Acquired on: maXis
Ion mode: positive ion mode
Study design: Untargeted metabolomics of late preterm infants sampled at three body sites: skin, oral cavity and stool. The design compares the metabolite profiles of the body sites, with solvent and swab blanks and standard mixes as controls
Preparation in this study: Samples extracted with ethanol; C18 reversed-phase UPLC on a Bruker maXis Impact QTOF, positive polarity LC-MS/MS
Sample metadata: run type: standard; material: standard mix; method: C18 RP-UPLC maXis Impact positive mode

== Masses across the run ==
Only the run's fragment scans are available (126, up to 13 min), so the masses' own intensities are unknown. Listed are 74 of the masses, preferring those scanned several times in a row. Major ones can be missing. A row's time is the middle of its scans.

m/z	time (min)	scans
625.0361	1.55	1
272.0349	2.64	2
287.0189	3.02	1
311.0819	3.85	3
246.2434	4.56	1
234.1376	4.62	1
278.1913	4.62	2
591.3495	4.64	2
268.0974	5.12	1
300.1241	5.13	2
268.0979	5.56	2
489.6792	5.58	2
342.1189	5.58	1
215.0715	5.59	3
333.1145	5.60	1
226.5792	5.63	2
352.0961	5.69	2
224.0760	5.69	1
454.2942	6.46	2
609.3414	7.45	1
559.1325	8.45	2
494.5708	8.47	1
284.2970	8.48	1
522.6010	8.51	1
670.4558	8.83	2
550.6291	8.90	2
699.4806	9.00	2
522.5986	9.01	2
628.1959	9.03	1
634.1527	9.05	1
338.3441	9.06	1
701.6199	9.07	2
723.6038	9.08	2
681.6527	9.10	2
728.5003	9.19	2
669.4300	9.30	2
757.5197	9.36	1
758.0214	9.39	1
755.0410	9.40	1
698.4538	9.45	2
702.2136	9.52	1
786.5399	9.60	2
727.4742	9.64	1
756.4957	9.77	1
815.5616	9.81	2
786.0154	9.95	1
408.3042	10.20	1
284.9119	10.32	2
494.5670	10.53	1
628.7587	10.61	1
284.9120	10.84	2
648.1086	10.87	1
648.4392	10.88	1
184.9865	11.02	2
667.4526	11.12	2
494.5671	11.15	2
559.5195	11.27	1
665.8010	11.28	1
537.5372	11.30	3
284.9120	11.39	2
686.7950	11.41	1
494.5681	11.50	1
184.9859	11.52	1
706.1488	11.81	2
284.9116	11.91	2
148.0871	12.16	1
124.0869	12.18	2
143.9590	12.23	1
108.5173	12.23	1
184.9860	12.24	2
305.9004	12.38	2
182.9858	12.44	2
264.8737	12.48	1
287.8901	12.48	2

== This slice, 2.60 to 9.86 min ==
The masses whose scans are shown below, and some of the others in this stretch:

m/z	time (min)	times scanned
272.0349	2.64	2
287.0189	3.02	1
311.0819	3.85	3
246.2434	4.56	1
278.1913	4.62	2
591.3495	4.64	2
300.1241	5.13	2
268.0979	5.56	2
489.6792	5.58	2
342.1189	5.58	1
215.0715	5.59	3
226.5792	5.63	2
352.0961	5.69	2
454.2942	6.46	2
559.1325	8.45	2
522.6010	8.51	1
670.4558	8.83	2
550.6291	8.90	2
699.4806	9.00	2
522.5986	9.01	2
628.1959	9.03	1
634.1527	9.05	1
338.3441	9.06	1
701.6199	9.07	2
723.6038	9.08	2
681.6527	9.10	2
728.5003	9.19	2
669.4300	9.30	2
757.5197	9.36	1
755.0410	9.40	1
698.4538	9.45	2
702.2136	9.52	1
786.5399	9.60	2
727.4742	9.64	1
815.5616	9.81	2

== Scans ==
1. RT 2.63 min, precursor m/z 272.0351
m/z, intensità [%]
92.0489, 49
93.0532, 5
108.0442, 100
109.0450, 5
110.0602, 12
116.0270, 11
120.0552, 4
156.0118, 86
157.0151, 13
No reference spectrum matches. Ranked ion formulas (unconfirmed): C9H10N3O5S+, score 0.30.

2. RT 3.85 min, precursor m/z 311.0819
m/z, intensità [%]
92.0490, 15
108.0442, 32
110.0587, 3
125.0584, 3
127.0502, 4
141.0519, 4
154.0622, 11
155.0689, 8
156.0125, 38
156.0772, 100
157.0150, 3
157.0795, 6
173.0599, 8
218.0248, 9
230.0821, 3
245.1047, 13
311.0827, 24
[M+H]+ of C12H14N4O4S, probably Sulfadimethoxine, COc1cc(NS(=O)(=O)c2ccc(N)cc2)nc(OC)n1. Confidence 0.79. Class: Benzene and substituted derivatives.
Candidates for C12H14N4O4S [M+H]+, with the chance of each:
Sulfadimethoxine, COc1cc(NS(=O)(=O)c2ccc(N)cc2)nc(OC)n1: 0.79
sulphamoprine, COc1cc(OC)nc(NS(=O)(=O)c2ccc(N)cc2)n1: 0.09
Sulfadoxine, COc1ncnc(NS(=O)(=O)c2ccc(N)cc2)c1OC: 0.05
not listed: 0.07
Peak assignments:
92.0490 C6H6N+ from *c1ccc(N)cc1
108.0442 C6H6NO+
154.0622 C6H8N3O2+ from *Nc1cc(OC)nc(OC)n1
156.0125 C6H6NO2S+ from *S(=O)(=O)c1ccc(N)cc1
156.0772 C6H10N3O2+ from *Nc1cc(OC)nc(OC)n1
218.0248 C6H8N3O4S+ from *S(=O)(=O)Nc1cc(OC)nc(OC)n1
245.1047 C12H13N4O2+ (loss of H2O2S)
311.0827 C12H15N4O4S+ (precursor)

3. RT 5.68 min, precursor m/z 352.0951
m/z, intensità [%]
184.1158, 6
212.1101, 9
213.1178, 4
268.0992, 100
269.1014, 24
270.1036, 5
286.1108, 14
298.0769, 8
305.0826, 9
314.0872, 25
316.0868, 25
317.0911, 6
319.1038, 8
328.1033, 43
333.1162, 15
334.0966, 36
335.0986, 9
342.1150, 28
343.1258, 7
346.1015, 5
[M+K]+ of C18H19NO4, probably Coumarin 314, CCOC(=O)c1cc2cc3c4c(c2oc1=O)CCCN4CCC3. Some main peaks are unassigned, so the spectrum may be mixed.

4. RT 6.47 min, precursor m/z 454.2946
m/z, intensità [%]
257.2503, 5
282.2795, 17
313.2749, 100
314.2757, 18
Likely the lipid LPE 16:0 (C21H44NO7P, [M+H]+). Confidence 0.83.
Peak assignments:
257.2503 C16H33O2+ (loss of C5H12NO5P)
282.2795 C18H36NO+ (loss of C3H9O6P)
313.2749 C19H37O3+ (loss of C2H8NO4P)

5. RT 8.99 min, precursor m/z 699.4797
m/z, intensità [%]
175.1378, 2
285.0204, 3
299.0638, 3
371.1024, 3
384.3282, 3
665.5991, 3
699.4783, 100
Tentative composition C38H69NO8P+. What was isolated is the M+1 isotope of that ion.

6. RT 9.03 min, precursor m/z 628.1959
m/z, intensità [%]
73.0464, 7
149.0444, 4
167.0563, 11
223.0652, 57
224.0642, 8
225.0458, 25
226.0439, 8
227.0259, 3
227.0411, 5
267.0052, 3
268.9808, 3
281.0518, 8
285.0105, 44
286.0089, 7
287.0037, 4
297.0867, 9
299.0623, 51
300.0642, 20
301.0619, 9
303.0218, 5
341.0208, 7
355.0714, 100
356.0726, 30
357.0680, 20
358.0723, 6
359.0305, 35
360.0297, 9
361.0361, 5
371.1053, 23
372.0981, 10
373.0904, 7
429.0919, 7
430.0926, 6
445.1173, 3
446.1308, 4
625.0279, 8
Likely siloxane background ion. Confidence 0.95.

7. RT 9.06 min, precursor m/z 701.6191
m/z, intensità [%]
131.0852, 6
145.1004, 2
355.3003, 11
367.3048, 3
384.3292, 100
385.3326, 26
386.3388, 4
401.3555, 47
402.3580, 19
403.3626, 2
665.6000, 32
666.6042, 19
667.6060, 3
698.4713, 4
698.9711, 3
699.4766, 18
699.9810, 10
Tentative composition C44H81N2O4+. Confidence 0.67. Class: Fatty Acyls.
Candidates for C44H80N2O4 [M+H]+, with the chance of each:
CCCCCCC(O)CCCCCCCCCCC(=O)NCc1cccc(CNC(=O)CCCCCCCCCCC(O)CCCCCC)c1: 0.28
CCCCCCC(O)CCCCCCCCCCC(=O)NCc1ccc(CNC(=O)CCCCCCCCCCC(O)CCCCCC)cc1: 0.17
CCCCCCCC(O)CCCCCCCCCC(=O)NCc1cccc(CNC(=O)CCCCCCCCCC(O)CCCCCCC)c1: 0.03
not listed: 0.52
Peak assignments:
131.0852 C10H11+
384.3292 C26H42NO+
401.3555 C26H45N2O+
665.6000 C44H77N2O2+ (loss of 2 H2O)

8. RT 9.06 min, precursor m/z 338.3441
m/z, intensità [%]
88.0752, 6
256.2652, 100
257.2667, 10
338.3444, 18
[M+H]+ of C22H43NO; probably N-cyclohexylhexadecanamide, CCCCCCCCCCCCCCCC(=O)NC1CCCCC1 or a near isomer. Confidence 0.75. Class: Fatty Acyls.
Peak assignments:
88.0752 C4H10NO+
256.2652 C16H34NO+ (loss of C6H10)
338.3444 C22H44NO+ (precursor)

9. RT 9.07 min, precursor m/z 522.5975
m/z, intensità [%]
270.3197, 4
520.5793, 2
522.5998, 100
The ion is C36H76N+. A better scan would help confirm this.

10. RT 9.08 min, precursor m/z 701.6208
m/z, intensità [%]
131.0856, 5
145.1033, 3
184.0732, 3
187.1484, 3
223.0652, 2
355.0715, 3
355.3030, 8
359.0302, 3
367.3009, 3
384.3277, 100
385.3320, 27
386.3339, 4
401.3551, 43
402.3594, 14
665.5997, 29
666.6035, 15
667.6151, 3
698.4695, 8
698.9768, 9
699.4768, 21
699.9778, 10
Tentative composition C44H81N2O4+. Confidence 0.67. Class: Fatty Acyls.
Candidates for C44H80N2O4 [M+H]+, with the chance of each:
CCCCCCC(O)CCCCCCCCCCC(=O)NCc1cccc(CNC(=O)CCCCCCCCCCC(O)CCCCCC)c1: 0.28
CCCCCCC(O)CCCCCCCCCCC(=O)NCc1ccc(CNC(=O)CCCCCCCCCCC(O)CCCCCC)cc1: 0.17
CCCCCCCC(O)CCCCCCCCCC(=O)NCc1cccc(CNC(=O)CCCCCCCCCC(O)CCCCCCC)c1: 0.03
not listed: 0.52
Peak assignments:
131.0856 C10H11+
355.3030 C25H39O+
384.3277 C26H42NO+
401.3551 C26H45N2O+
665.5997 C44H77N2O2+ (loss of 2 H2O)

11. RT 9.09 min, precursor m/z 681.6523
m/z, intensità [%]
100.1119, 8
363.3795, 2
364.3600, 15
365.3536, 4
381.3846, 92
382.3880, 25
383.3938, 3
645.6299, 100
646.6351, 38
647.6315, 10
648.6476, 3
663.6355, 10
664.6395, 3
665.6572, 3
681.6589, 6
[M+H]+ of C42H84N2O4; a weak lead is CCCCCCC(O)CCCCCCCCCCC(=O)NCCCCCCNC(=O)CCCCCCCCCCC(O)CCCCCC or something close to it. Confidence 0.51. Class: Fatty Acyls.
Peak assignments:
100.1119 C6H14N+
364.3600 C24H46NO+
381.3846 C24H49N2O+
645.6299 C42H81N2O2+ (loss of 2 H2O)
663.6355 C42H83N2O3+ (loss of H2O)
681.6589 C42H85N2O4+ (precursor)

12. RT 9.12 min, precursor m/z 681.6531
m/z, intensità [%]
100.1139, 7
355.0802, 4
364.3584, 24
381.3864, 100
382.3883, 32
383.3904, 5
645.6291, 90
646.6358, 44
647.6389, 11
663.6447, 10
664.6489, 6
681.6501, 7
[M+H]+ of C42H84N2O4; a weak lead is CCCCCCC(O)CCCCCCCCCCC(=O)NCCCCCCNC(=O)CCCCCCCCCCC(O)CCCCCC or something close to it. Confidence 0.51. Class: Fatty Acyls.
Peak assignments:
100.1139 C6H14N+
364.3584 C24H46NO+
381.3864 C24H49N2O+
645.6291 C42H81N2O2+ (loss of 2 H2O)
663.6447 C42H83N2O3+ (loss of H2O)
681.6501 C42H85N2O4+ (precursor)

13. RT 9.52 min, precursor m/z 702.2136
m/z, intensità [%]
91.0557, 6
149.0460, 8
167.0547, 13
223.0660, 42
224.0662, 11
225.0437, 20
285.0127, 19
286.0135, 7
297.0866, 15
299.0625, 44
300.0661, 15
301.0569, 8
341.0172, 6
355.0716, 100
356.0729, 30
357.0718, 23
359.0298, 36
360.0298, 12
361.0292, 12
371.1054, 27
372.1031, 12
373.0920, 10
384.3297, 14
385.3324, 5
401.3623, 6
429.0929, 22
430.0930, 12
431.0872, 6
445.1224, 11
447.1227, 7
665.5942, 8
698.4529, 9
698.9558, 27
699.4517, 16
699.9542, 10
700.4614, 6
Likely siloxane background ion. Confidence 0.95.

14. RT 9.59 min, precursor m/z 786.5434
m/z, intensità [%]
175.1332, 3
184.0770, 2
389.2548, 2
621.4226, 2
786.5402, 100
Likely the lipid PC O-36:6 (C44H78NO7P, [M+Na]+). Another ion of the same compound would help confirm this. Confidence 0.77.
Peak assignments:
175.1332 C9H19O3+
184.0770 C12H10NO+
786.5402 C44H78NNaO7P+ (precursor)

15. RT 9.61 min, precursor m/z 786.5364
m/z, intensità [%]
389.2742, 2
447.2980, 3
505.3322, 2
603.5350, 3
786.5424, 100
Likely the lipid PC O-36:6 (C44H78NO7P, [M+Na]+). Another ion of the same compound would help confirm this. Confidence 0.74.

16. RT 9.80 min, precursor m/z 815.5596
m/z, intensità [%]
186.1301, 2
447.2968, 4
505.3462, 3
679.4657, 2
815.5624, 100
Tentative composition C46H81NaO8P+. Another ion of the same compound would help confirm this.

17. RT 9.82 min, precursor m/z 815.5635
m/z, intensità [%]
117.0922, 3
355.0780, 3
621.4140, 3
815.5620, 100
Tentative composition C46H81NaO8P+. Another ion of the same compound would help confirm this.

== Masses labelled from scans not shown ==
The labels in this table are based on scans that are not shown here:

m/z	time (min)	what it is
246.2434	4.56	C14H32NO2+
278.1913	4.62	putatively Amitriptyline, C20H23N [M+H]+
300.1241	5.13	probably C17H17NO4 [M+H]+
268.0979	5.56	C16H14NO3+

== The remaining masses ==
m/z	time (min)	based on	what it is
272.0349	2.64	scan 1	unassigned
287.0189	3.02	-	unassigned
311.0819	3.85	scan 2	likely Sulfadimethoxine, C12H14N4O4S [M+H]+, often an added standard
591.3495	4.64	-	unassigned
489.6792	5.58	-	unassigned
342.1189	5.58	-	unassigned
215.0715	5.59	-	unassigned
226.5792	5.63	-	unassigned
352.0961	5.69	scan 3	likely Coumarin 314, C18H19NO4 [M+K]+ (the spectrum may be mixed), usually a lab contaminant
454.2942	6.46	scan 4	likely LPE 16:0, C21H44NO7P [M+H]+
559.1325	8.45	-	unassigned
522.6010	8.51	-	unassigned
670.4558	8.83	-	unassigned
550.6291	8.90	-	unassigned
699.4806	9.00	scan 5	perhaps an isotope peak of C38H69NO8P+
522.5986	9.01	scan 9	probably C36H76N+
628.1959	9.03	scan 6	probably a siloxane background ion
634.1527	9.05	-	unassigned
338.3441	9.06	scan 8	likely N-cyclohexylhexadecanamide or an isomer, C22H43NO [M+H]+, usually a lab contaminant
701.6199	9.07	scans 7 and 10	tentatively C44H81N2O4+
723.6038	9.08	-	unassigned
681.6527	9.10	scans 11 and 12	tentatively CCCCCCC(O)CCCCCCCCCCC(=O)NCCCCCCNC(=O)CCCCCCCCCCC(O)CCCCCC or an isomer, C42H84N2O4 [M+H]+, usually a lab contaminant
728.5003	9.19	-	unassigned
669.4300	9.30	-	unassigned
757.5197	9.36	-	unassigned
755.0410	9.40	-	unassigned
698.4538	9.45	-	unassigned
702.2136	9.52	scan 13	probably a siloxane background ion
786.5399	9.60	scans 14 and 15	likely PC O-36:6, C44H78NO7P [M+Na]+
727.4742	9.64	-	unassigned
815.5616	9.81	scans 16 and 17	tentatively C46H81NaO8P+